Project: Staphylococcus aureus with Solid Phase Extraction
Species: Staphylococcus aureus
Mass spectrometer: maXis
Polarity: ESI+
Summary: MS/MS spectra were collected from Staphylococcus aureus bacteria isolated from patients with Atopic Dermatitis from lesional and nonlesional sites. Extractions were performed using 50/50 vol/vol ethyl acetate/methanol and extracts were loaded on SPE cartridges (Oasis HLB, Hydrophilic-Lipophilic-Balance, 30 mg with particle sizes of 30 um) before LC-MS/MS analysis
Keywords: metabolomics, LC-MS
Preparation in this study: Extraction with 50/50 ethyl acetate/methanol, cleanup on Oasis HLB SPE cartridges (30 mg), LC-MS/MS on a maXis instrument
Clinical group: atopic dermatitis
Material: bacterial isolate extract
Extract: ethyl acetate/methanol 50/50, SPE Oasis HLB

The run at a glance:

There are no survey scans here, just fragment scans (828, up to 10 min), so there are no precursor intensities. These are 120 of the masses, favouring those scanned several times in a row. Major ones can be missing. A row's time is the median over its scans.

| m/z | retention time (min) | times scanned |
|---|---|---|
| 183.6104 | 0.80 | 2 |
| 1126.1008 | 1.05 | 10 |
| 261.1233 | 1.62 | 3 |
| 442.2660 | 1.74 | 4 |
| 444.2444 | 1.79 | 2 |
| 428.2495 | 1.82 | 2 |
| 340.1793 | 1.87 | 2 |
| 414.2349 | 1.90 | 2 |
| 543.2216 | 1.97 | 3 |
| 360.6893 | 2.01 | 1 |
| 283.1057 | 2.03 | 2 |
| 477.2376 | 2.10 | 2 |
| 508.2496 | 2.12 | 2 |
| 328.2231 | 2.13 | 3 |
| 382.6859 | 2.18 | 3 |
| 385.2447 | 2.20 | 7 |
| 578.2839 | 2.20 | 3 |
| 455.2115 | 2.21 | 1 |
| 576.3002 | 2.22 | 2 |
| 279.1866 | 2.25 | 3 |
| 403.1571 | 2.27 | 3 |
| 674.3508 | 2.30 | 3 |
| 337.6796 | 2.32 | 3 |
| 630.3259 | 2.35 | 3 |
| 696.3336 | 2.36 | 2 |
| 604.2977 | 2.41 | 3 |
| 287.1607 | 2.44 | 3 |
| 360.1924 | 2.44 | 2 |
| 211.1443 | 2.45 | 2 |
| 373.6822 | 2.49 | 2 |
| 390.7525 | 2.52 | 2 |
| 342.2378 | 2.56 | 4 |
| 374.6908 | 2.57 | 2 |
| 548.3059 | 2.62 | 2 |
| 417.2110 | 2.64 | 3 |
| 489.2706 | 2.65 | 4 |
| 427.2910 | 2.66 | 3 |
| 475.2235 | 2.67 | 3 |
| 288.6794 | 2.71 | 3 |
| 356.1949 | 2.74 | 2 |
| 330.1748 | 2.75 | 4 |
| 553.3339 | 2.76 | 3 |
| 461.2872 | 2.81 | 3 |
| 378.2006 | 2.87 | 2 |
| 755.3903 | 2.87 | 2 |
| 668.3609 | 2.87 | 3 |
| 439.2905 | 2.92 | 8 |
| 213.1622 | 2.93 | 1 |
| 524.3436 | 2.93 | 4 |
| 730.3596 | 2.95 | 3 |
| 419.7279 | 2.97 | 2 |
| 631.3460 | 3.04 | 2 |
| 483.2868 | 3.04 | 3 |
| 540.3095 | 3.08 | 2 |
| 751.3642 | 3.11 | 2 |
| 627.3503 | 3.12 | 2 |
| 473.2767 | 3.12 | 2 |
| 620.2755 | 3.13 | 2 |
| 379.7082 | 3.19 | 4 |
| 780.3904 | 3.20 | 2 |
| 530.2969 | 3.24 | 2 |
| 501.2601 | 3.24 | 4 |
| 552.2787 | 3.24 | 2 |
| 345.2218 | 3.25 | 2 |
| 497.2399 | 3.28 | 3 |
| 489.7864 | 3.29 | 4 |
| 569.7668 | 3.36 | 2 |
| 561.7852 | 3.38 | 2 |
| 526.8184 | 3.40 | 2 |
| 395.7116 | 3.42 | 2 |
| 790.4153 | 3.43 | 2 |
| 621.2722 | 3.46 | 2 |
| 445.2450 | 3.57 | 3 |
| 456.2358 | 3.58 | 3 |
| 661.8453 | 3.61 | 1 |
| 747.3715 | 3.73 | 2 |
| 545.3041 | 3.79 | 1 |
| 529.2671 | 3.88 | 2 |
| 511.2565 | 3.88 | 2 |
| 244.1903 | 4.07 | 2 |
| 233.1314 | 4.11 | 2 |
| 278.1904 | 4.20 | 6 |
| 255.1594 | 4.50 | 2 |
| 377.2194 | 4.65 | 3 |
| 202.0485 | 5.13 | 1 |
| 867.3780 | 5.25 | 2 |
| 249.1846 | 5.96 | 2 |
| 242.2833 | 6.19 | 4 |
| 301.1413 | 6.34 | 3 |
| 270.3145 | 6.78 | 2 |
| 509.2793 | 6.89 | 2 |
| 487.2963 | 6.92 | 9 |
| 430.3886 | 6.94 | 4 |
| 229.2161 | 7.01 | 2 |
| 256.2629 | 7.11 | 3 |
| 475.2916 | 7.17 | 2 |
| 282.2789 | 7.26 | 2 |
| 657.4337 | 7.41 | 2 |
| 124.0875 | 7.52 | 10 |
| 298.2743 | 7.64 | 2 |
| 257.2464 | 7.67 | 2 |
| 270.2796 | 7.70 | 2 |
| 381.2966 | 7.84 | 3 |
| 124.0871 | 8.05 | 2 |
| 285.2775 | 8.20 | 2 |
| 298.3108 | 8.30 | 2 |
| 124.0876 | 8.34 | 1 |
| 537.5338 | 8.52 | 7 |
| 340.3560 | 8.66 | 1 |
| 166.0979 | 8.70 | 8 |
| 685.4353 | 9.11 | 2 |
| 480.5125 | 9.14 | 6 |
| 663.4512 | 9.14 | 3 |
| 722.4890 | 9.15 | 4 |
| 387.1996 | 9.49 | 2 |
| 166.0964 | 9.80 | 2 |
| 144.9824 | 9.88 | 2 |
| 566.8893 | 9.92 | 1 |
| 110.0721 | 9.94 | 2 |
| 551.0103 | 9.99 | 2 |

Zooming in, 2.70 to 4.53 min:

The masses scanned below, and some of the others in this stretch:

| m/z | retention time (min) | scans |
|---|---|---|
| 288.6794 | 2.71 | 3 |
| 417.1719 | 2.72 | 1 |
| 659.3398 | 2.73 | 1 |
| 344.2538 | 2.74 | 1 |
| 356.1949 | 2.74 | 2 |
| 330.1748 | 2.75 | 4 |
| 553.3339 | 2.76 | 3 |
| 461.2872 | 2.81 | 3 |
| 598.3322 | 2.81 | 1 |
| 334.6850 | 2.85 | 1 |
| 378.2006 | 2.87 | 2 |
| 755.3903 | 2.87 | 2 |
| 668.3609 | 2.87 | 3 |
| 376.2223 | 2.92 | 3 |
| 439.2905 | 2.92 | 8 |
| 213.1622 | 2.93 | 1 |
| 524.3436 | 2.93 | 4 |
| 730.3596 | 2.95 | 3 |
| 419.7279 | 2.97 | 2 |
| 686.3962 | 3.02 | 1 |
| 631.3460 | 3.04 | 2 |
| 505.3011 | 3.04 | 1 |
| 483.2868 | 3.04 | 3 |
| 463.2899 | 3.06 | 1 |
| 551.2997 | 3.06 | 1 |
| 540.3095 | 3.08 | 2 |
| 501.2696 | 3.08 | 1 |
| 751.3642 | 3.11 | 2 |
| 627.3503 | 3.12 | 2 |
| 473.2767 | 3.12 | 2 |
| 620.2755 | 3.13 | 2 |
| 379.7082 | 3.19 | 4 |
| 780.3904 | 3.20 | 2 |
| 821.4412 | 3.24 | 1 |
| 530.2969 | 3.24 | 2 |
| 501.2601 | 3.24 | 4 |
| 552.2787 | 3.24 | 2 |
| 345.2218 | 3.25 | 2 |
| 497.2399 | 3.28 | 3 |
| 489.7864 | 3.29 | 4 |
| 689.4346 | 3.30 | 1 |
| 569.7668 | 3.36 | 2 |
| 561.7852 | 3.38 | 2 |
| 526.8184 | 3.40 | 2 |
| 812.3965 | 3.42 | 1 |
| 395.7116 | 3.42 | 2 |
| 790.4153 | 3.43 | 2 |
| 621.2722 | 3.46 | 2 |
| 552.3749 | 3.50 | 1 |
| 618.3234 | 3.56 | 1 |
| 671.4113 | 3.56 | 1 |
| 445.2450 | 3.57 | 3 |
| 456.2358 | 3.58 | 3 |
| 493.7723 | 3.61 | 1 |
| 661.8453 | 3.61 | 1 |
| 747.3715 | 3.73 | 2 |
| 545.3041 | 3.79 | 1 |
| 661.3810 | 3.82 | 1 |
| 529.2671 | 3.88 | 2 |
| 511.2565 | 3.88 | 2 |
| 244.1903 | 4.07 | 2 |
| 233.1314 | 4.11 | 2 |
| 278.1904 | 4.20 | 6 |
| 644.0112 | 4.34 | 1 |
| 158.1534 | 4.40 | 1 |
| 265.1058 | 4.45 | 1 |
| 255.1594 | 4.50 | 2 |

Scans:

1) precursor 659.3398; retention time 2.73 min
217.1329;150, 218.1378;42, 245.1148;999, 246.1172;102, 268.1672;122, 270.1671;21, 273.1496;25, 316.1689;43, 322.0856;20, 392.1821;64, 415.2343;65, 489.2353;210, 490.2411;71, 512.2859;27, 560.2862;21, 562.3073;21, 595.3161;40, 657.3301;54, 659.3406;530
Likely CC(NC(=O)C(N)C(C)C)C(=O)N1CCCC1C(=O)NC(Cc1ccccc1)C(=O)N1CCCC1C(=O)NC(CCC(=O)O)C(=O)O or a close isomer (C32H46N6O9, [M+H]+).
Peak assignments:
  217.1329 = C13H17N2O+
  595.3161 = C31H43N6O6+ (CH2O2 + H2O lost)
  659.3406 = precursor

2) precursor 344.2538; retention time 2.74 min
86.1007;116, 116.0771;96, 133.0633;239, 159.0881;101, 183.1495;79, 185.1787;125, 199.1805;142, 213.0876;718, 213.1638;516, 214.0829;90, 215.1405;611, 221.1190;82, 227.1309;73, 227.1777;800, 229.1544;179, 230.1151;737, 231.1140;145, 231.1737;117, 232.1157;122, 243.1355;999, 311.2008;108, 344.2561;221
Tentative composition C17H34N3O4+. This spectrum alone may not be enough to confirm it.
Peak assignments:
  133.0633 = C9H9O+
  183.1495 = C10H19N2O+
  199.1805 = C11H23N2O+
  213.1638 = C16H21+
  229.1544 = C11H21N2O3+
  230.1151 = C9H16N3O4+
  231.1737 = C16H23O+
  243.1355 = C11H19N2O4+
  344.2561 = precursor

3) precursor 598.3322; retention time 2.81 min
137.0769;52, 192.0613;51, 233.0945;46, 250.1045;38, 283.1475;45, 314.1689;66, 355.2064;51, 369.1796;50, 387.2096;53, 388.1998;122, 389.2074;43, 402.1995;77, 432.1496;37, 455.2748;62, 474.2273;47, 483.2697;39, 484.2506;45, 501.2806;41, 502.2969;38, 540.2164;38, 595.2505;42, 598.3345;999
C28H45N7NaO6+; most likely C28H45N7O6 as [M+Na]+. No structure assigned. This ion alone may not settle the call.

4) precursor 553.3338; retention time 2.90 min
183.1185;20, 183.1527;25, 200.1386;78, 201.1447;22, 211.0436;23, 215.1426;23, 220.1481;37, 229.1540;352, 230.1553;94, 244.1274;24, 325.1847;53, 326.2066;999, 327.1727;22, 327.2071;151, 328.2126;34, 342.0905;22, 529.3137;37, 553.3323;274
[M+H]+ of C26H44N6O7; a weak lead is CCC(C)C(NC(=O)C(N)CC(N)=O)C(=O)N1CCCC1C(=O)N1CCCC1C(=O)NC(CC(C)C)C(=O)O or something close to it.
Peak assignments:
  200.1386 = C9H18N3O2+
  229.1540 = C11H21N2O3+
  553.3323 = precursor
Candidates for C26H44N6O7 [M+H]+, with the chance of each:
  CCC(C)C(NC(=O)C(N)CC(N)=O)C(=O)N1CCCC1C(=O)N1CCCC1C(=O)NC(CC(C)C)C(=O)O (0.17)
  CC(C)CC(NC(=O)C1CCCN1C(=O)C1CCCN1C(=O)C(NC(=O)C(N)CCC(N)=O)C(C)C)C(=O)O (in silico) (0.05)
  CCC(C)C(NC(=O)C1CCCN1C(=O)C1CCCN1C(=O)C(NC(=O)C(N)CC(N)=O)C(C)CC)C(=O)O (in silico) (0.03)
  not listed (0.75)

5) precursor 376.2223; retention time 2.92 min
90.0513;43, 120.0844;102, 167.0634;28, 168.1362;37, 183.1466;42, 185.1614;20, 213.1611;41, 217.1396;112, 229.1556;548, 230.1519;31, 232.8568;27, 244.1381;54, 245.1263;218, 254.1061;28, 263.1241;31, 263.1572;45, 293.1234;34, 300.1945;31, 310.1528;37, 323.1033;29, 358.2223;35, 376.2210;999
Tentative composition C20H30N3O4+.
Peak assignments:
  168.1362 = C10H18NO+
  183.1466 = C10H19N2O+
  230.1519 = C15H20NO+
  245.1263 = C14H17N2O2+
  263.1241 = C15H19O4+
  300.1945 = C19H26NO2+ (CH4N2O2 lost)
  310.1528 = C18H20N3O2+
  376.2210 = precursor
Candidates for C20H29N3O4 [M+H]+, with the chance of each:
  Phe-Pro-Ile, CCC(C)C(NC(=O)C1CCCN1C(=O)C(N)Cc1ccccc1)C(=O)O (0.34)
  CC(C)C(NC(=O)C1CCN(C(=O)C(N)Cc2ccccc2)CC1)C(=O)O (0.10)
  not listed (0.56)

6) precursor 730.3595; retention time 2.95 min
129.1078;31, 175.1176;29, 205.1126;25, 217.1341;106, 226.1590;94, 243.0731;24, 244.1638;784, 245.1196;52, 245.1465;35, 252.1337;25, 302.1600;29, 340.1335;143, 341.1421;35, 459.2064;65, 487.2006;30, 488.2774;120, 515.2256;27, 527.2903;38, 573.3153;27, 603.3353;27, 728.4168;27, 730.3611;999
C35H52N7O8S+; most likely C35H51N7O8S as [M+H]+. No structure assigned. This scan alone may not settle the call.
Peak assignments:
  244.1638 = C11H22N3O3+
  245.1465 = C11H21N2O4+
  730.3611 = precursor
Candidates for C35H51N7O8S [M+H]+, with the chance of each:
  CSCCC(NC(=O)C1CCC(=O)N1)C(=O)N1CCCC1C(=O)NC(Cc1ccccc1)C(=O)N1CCCC1C(=O)NC(CCCCN)C(=O)O (in silico) (0.20)
  not listed (0.80)

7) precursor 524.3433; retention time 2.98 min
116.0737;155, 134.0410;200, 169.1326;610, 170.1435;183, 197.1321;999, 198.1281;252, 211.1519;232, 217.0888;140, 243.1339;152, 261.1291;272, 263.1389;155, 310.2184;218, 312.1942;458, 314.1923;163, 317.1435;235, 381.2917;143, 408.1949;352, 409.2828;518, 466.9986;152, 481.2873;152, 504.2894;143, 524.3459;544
Tentative composition C26H46N5O6+. This scan alone may not settle the call.
Peak assignments:
  169.1326 = C9H17N2O+
  197.1321 = C15H17+
  198.1281 = C14H16N+
  243.1339 = C11H19N2O4+
  261.1291 = C19H17O+
  263.1389 = C14H19N2O3+
  310.2184 = C14H32NO6+
  312.1942 = C15H26N3O4+
  314.1923 = C16H28NO5+
  317.1435 = C12H21N4O6+
  524.3459 = precursor
Candidates for C26H45N5O6 [M+H]+, with the chance of each:
  CC(C)CC(NC(=O)C(N)C(C)C)C(=O)N1CCCC1C(=O)NC(C(=O)N1CCCC1C(=O)O)C(C)C (0.13)
  CC(C)CC(NC(=O)C(NC(=O)C1CCCN1C(=O)C(N)C(C)C)C(C)C)C(=O)N1CCCC1C(=O)O (0.04)
  CCC(C)C(N)C(=O)NC(C(=O)N1CCCC1C(=O)NC(C(=O)N1CCCC1C(=O)O)C(C)C)C(C)C (in silico) (0.04)
  not listed (0.79)

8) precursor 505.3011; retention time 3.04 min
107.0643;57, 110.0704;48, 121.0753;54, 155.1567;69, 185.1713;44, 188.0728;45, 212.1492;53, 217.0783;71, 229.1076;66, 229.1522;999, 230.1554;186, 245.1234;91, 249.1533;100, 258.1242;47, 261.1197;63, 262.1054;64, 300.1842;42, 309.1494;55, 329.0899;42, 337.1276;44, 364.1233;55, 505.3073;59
[M+H]+ of C26H40N4O6; a weak lead is CCC(C)C(NC(=O)C1CCCN1C(=O)C(NC(=O)C(N)Cc1ccc(O)cc1)C(C)CC)C(=O)O or something close to it. This scan alone may not settle the call.
Peak assignments:
  110.0704 = C5H8N3+
  121.0753 = C7H9N2+
  229.1522 = C11H21N2O3+
  245.1234 = C9H17N4O4+
  249.1533 = C9H21N4O4+
  262.1054 = C14H16NO4+
Candidates for C26H40N4O6 [M+H]+, with the chance of each:
  CCC(C)C(NC(=O)C1CCCN1C(=O)C(NC(=O)C(N)Cc1ccc(O)cc1)C(C)CC)C(=O)O (0.34)
  CCC(C)C(NC(=O)C1CCCN1C(=O)C(CC(C)C)NC(=O)C(N)Cc1ccc(O)cc1)C(=O)O (in silico) (0.03)
  not listed (0.63)

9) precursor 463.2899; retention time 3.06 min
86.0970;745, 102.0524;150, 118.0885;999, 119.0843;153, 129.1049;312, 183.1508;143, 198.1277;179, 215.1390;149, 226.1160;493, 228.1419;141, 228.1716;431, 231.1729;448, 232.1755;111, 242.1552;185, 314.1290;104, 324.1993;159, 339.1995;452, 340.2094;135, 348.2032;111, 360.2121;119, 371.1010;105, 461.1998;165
Fragments with one fitting formula: 86.0970 C5H12N+.

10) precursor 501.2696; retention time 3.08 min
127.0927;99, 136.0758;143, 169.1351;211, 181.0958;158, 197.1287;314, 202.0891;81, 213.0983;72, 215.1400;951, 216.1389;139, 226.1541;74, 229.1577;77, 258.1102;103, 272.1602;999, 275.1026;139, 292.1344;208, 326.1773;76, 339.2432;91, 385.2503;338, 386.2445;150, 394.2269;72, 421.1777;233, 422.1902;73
Tentative composition C27H33N8O2+. This scan alone may not settle the call.
Peak assignments:
  136.0758 = C8H10NO+
  197.1287 = C10H17N2O2+
  216.1389 = C14H18NO+
  226.1541 = C11H20N3O2+
  229.1577 = C16H21O+
  258.1102 = C11H12N7O+
  272.1602 = C13H18N7+
  292.1344 = C19H18NO2+
Candidates for C27H32N8O2 [M+H]+, with the chance of each:
  CCc1nc(N)nc(N)c1-c1ccc(OCCCOc2ccc(-c3c(N)nc(N)nc3CC)cc2)cc1 (0.24)
  not listed (0.76)

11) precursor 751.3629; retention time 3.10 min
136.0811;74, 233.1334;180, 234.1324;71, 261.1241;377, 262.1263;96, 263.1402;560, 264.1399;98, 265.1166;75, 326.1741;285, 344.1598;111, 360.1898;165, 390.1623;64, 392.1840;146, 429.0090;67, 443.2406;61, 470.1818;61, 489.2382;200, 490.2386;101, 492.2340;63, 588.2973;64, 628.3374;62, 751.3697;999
C38H51N6O10+; most likely C38H50N6O10 as [M+H]+. No structure assigned. This scan alone may not settle the call.
Peak assignments:
  264.1399 = C18H18NO+
  326.1741 = C20H24NO3+
  751.3697 = precursor
Candidates for C38H50N6O10 [M+H]+, with the chance of each:
  CC(C)C(NC(=O)C1CCCN1C(=O)C(N)Cc1ccc(O)cc1)C(=O)NC(CCC(=O)O)C(=O)N1CCCC1C(=O)NC(Cc1ccccc1)C(=O)O (0.43)
  CC(C)C(NC(=O)C(N)Cc1ccc(O)cc1)C(=O)N1CCCC1C(=O)NC(CCC(=O)O)C(=O)N1CCCC1C(=O)NC(Cc1ccccc1)C(=O)O (0.09)
  not listed (0.48)

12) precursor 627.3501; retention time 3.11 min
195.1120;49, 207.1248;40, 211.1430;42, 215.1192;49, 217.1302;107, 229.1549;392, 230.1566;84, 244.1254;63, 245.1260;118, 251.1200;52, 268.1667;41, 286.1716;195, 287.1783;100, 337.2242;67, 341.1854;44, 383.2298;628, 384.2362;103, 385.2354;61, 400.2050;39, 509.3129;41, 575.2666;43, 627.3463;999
C32H47N6O7+; most likely C32H46N6O7 as [M+H]+. No structure assigned.
Peak assignments:
  195.1120 = C10H15N2O2+
  211.1430 = C11H19N2O2+
  215.1192 = C13H15N2O+
  229.1549 = C11H21N2O3+
  244.1254 = C5H18N5O6+
  251.1200 = C9H19N2O6+
  286.1716 = C8H24N5O6+
  400.2050 = C18H30N3O7+
  509.3129 = C29H41N4O4+
  627.3463 = precursor
Candidates for C32H46N6O7 [M+H]+, with the chance of each:
  Isoleucine, L-prolyl-phenylalanyl-prolylglycyl-prolyl-, CCC(C)C(NC(=O)C1CCCN1C(=O)CNC(=O)C1CCCN1C(=O)C(Cc1ccccc1)NC(=O)C1CCCN1)C(=O)O (0.40)
  not listed (0.60)

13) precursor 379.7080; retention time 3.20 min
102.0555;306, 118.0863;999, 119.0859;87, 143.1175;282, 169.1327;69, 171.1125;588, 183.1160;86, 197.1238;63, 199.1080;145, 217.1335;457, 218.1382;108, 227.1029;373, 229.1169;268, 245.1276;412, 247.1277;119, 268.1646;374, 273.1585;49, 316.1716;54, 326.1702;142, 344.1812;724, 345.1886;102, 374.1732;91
Fragments with one fitting formula: 118.0863 C5H12NO2+, 102.0555 C4H8NO2+.

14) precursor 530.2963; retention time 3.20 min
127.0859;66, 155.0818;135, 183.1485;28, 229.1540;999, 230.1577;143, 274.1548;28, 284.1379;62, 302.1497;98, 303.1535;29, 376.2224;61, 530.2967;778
[M+H]+ of C27H39N5O6; a weak lead is CCC(C)C(NC(=O)C1CCCN1C(=O)CNC(=O)C1CCCN1C(=O)C(N)Cc1ccccc1)C(=O)O or something close to it. Class: Polypeptides.
Peak assignments:
  127.0859 = C6H11N2O+
  155.0818 = C7H11N2O2+
  229.1540 = C11H21N2O3+
  284.1379 = C16H18N3O2+
  302.1497 = C16H20N3O3+
  530.2967 = precursor
Candidates for C27H39N5O6 [M+H]+, with the chance of each:
  CCC(C)C(NC(=O)C1CCCN1C(=O)CNC(=O)C1CCCN1C(=O)C(N)Cc1ccccc1)C(=O)O (0.36)
  CC(C)CC(NC(=O)C1CCCN1C(=O)CNC(=O)C1CCCN1C(=O)C(N)Cc1ccccc1)C(=O)O (in silico) (0.08)
  CCC(C)C(NC(=O)C1CCCN1C(=O)C(Cc1ccccc1)NC(=O)C1CCCN1C(=O)CN)C(=O)O (0.04)
  not listed (0.52)

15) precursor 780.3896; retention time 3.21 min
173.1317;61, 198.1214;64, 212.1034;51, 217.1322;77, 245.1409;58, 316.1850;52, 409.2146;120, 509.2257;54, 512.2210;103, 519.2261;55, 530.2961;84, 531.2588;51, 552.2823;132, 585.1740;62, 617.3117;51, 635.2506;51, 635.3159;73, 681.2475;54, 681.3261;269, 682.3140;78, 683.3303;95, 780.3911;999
Tentative composition C37H55N7NaO10+. This ion alone may not settle the call.
Peak assignments:
  173.1317 = C13H17+
  245.1409 = C13H17N4O+
  635.2506 = C32H40N2NaO10+
  780.3911 = precursor

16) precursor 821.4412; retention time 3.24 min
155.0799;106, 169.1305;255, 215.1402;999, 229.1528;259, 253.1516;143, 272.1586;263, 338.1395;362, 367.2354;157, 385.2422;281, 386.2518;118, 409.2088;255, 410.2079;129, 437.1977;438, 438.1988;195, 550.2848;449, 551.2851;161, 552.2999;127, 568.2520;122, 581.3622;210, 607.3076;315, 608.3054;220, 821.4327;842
C38H61N8O12+; most likely C38H60N8O12 as [M+H]+. No structure assigned.
Candidates for C38H60N8O12 [M+H]+, with the chance of each:
  CC(C)CC(NC(=O)C(NC(=O)C1CCCN1C(=O)C(CCC(=O)O)NC(=O)C1CCC(=O)N1)C(C)C)C(=O)NCC(=O)N1CCCC1C(=O)NC(C(=O)O)C(C)C (in silico) (0.20)
  not listed (0.80)

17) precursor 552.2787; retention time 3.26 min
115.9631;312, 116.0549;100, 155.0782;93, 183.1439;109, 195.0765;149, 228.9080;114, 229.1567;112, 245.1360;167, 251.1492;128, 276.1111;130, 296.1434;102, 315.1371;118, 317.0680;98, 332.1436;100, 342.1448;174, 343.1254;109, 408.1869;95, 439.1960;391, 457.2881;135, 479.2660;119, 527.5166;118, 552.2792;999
Comes out with scan 14, and together they fit one molecule, C27H39N5O6, as [M+H]+ there and [M+Na]+ here. The ion is then C27H39N5NaO6+.
Peak assignments:
  315.1371 = C20H20NaO2+
  552.2792 = precursor
Candidates for C27H39N5O6 [M+Na]+, with the chance of each:
  CCC(C)C(NC(=O)C1CCCN1C(=O)C(Cc1ccccc1)NC(=O)C1CCCN1C(=O)CN)C(=O)O (0.39)
  CC(C)CC(NC(=O)C1CCCN1C(=O)C(Cc1ccccc1)NC(=O)C1CCCN1C(=O)CN)C(=O)O (0.09)
  not listed (0.52)

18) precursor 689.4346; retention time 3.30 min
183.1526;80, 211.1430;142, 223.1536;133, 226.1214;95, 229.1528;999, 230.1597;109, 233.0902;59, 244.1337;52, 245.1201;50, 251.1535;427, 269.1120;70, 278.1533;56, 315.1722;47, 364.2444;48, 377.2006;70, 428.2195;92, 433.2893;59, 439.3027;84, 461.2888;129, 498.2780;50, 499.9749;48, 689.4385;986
Tentative composition C34H57N8O7+.
Peak assignments:
  226.1214 = C15H16NO+
  230.1597 = C9H20N5O2+
  251.1535 = C17H19N2+
  689.4385 = precursor
Candidates for C34H56N8O7 [M+H]+, with the chance of each:
  CC(C)CC(N)C(=O)NC(Cc1cnc[nH]1)C(=O)NC(CC(C)C)C(=O)N1CCCC1C(=O)NC(CC(C)C)C(=O)N1CCCC1C(=O)O (0.32)
  CC(C)CC(NC(=O)C1CCCN1C(=O)C(CC(C)C)NC(=O)C1CCCN1C(=O)C(CC(C)C)NC(=O)C(N)Cc1cnc[nH]1)C(=O)O (0.07)
  not listed (0.61)

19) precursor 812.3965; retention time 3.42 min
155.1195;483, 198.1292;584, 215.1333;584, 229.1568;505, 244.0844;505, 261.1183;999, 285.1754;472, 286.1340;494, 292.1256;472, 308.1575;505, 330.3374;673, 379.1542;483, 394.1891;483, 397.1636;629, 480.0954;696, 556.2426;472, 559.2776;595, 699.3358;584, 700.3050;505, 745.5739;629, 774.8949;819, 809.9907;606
[M+Na]+ of C41H55N7O9; a weak lead is CCC(C)C(NC(=O)C1CCCN1C(=O)CNC(=O)C1CCCN1C(=O)C(Cc1ccccc1)NC(=O)C1CCCN1C(=O)C(N)Cc1ccc(O)cc1)C(=O)O or something close to it. This ion alone may not settle the call.
Peak assignments:
  330.3374 = C20H44NO2+

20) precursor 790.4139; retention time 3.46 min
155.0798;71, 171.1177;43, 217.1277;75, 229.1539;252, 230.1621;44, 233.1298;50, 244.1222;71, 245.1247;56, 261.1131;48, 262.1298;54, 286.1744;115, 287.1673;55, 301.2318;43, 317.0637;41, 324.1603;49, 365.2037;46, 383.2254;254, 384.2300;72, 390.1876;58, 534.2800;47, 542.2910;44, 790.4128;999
Elutes with scan 19, and the two masses fit one molecule, C41H55N7O9, as [M+Na]+ there and [M+H]+ here. [M+H]+ of C41H55N7O9; a weak lead is CCC(C)C(NC(=O)C1CCCN1C(=O)CNC(=O)C1CCCN1C(=O)C(Cc1ccccc1)NC(=O)C1CCCN1C(=O)C(N)Cc1ccc(O)cc1)C(=O)O or something close to it.
Peak assignments:
  171.1177 = C13H15+
  217.1277 = C8H17N4O3+
  229.1539 = C11H21N2O3+
  244.1222 = C5H18N5O6+
  301.2318 = C13H29N6O2+
  790.4128 = precursor

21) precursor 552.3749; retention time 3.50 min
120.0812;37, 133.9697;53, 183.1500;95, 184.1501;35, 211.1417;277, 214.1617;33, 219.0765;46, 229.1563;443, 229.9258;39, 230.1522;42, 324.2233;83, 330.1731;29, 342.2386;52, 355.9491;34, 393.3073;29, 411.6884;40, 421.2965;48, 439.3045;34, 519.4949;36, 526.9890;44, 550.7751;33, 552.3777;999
Tentative composition C28H50N5O6+.
Peak assignments:
  120.0812 = C8H10N+
  183.1500 = C10H19N2O+
  219.0765 = C11H11N2O3+
  230.1522 = C15H20NO+
  330.1731 = C13H24N5O5+
  552.3777 = precursor
Candidates for C28H49N5O6 [M+H]+, with the chance of each:
  CCC(C)C(N)C(=O)N1CCCC1C(=O)NC(C(=O)N1CCCC1C(=O)NC(C(=O)O)C(C)CC)C(C)CC (in silico) (0.19)
  not listed (0.81)

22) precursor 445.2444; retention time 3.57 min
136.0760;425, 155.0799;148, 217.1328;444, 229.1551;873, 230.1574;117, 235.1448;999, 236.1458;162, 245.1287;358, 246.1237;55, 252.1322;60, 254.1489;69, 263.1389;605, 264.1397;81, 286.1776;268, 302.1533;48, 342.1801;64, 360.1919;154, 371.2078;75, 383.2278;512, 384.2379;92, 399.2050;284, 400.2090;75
Neutral losses: C2H6O to 399.2050. Formula candidates: C23H33N4O5+, score 0.10.

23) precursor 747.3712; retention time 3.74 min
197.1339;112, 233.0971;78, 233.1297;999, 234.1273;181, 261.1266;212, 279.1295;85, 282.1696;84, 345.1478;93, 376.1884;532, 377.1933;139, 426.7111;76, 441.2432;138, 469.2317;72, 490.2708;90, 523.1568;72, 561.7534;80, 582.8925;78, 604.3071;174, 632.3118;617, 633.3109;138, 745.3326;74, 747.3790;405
C39H51N6O9+; most likely C39H50N6O9 as [M+H]+. No structure assigned. This scan alone may not settle the call.
Peak assignments:
  234.1273 = C17H16N+
  279.1295 = C9H19N4O6+
  523.1568 = C24H23N6O8+
  604.3071 = C33H42N5O6+

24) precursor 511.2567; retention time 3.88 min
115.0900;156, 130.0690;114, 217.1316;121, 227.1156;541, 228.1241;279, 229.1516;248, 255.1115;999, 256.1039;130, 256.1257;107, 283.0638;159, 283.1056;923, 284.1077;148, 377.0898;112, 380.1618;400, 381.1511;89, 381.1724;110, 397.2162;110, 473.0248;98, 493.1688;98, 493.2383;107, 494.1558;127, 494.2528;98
Tentative composition C27H35N4O6+.
Peak assignments:
  217.1316 = C13H17N2O+
  228.1241 = C11H18NO4+
  229.1516 = C11H21N2O3+
  255.1115 = C15H15N2O2+
  256.1257 = C11H18N3O4+
  283.0638 = C10H11N4O6+
  493.2383 = C27H33N4O5+ (H2O lost)

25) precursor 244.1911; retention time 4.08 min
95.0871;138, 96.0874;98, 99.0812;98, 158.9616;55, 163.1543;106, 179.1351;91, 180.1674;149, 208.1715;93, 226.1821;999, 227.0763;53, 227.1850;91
Ion formula C13H26NO3+; adduct and structure open. This scan alone may not settle the call.

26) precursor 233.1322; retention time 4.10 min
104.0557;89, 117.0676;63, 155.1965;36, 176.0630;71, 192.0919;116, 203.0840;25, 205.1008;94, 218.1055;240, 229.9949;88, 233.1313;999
Ion formula C18H17+; adduct and structure open. This scan alone may not settle the call.

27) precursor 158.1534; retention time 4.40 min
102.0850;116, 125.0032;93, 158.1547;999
Tentative composition C9H20NO+. This scan alone may not settle the call.

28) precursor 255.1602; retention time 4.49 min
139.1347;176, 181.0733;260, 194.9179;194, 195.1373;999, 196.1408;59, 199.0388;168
C14H23O4+; most likely C14H22O4 as [M+H]+. No structure assigned. This scan alone may not settle the call.
Peak assignments:
  195.1373 = C12H19O2+ (C2H4O2 lost)

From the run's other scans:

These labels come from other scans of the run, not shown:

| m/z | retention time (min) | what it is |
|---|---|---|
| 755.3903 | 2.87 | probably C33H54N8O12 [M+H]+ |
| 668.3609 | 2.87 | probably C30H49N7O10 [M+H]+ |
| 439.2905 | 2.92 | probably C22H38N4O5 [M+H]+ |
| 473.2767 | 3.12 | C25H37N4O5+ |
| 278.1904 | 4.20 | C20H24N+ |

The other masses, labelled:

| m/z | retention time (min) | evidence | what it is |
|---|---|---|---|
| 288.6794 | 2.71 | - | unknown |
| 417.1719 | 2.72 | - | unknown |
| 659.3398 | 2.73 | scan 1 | likely CC(NC(=O)C(N)C(C)C)C(=O)N1CCCC1C(=O)NC(Cc1ccccc1)C(=O)N1CCCC1C(=O)NC(CCC(=O)O)C(=O)O or an isomer, C32H46N6O9 [M+H]+ |
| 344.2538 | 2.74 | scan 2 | tentatively C17H34N3O4+ |
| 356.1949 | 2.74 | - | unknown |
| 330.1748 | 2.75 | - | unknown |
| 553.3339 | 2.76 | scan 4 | tentatively CCC(C)C(NC(=O)C(N)CC(N)=O)C(=O)N1CCCC1C(=O)N1CCCC1C(=O)NC(CC(C)C)C(=O)O or an isomer, C26H44N6O7 [M+H]+ |
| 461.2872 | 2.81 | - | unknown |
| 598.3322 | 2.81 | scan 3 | probably C28H45N7O6 [M+Na]+ |
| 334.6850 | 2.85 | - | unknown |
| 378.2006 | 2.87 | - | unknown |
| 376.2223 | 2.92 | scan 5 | tentatively C20H30N3O4+ |
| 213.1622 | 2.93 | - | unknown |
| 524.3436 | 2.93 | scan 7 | tentatively C26H46N5O6+ |
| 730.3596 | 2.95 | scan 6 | probably C35H51N7O8S [M+H]+ |
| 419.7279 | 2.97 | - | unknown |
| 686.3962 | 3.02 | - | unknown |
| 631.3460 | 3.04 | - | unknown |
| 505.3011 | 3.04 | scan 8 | tentatively CCC(C)C(NC(=O)C1CCCN1C(=O)C(NC(=O)C(N)Cc1ccc(O)cc1)C(C)CC)C(=O)O or an isomer, C26H40N4O6 [M+H]+ |
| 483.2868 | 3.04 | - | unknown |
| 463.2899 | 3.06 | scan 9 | unknown |
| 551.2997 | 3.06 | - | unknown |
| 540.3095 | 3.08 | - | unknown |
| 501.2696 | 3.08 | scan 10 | tentatively C27H33N8O2+ |
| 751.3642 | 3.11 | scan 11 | probably C38H50N6O10 [M+H]+ |
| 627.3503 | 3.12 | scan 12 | probably C32H46N6O7 [M+H]+ |
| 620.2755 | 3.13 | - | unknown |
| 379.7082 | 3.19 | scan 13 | unknown |
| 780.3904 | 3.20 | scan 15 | tentatively C37H55N7NaO10+ |
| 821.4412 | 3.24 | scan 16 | probably C38H60N8O12 [M+H]+ |
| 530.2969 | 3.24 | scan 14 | tentatively CCC(C)C(NC(=O)C1CCCN1C(=O)CNC(=O)C1CCCN1C(=O)C(N)Cc1ccccc1)C(=O)O or an isomer, C27H39N5O6 [M+H]+ |
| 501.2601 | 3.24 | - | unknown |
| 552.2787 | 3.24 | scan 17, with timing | probably [M+Na]+ of the molecule that gives 530.2969 (C27H39N5O6) |
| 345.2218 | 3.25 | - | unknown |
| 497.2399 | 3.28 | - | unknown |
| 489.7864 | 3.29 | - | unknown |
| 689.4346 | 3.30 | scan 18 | tentatively C34H57N8O7+ |
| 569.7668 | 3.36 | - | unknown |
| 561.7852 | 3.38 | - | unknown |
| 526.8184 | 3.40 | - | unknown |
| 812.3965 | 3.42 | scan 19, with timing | probably [M+Na]+ of the molecule that gives 790.4153 (C41H55N7O9) |
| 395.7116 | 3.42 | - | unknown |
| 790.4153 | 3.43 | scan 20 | tentatively CCC(C)C(NC(=O)C1CCCN1C(=O)CNC(=O)C1CCCN1C(=O)C(Cc1ccccc1)NC(=O)C1CCCN1C(=O)C(N)Cc1ccc(O)cc1)C(=O)O or an isomer, C41H55N7O9 [M+H]+ |
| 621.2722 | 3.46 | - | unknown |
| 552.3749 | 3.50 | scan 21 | tentatively C28H50N5O6+ |
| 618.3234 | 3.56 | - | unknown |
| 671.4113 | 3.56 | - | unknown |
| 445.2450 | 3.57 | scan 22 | unknown |
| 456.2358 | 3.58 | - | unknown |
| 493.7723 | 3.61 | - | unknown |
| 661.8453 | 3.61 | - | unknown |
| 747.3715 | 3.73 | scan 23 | probably C39H50N6O9 [M+H]+ |
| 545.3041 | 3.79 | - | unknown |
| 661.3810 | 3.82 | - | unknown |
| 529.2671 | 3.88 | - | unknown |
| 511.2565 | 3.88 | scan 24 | tentatively C27H35N4O6+ |
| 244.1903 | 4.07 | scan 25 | probably C13H26NO3+ |
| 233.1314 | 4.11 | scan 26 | probably C18H17+ |
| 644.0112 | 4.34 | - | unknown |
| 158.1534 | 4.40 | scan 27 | tentatively C9H20NO+ |
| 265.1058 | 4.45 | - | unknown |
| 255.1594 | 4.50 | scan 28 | probably C14H22O4 [M+H]+ |

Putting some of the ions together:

- At 3.24 min, 2 masses probably come from one molecule, tentatively CCC(C)C(NC(=O)C1CCCN1C(=O)CNC(=O)C1CCCN1C(=O)C(N)Cc1ccccc1)C(=O)O or an isomer (C27H39N5O6): 530.2969 [M+H]+ and 552.2787 [M+Na]+.
- At 3.43 min, 2 masses probably come from one molecule, tentatively CCC(C)C(NC(=O)C1CCCN1C(=O)CNC(=O)C1CCCN1C(=O)C(Cc1ccccc1)NC(=O)C1CCCN1C(=O)C(N)Cc1ccc(O)cc1)C(=O)O or an isomer (C41H55N7O9): 790.4153 [M+H]+ and 812.3965 [M+Na]+.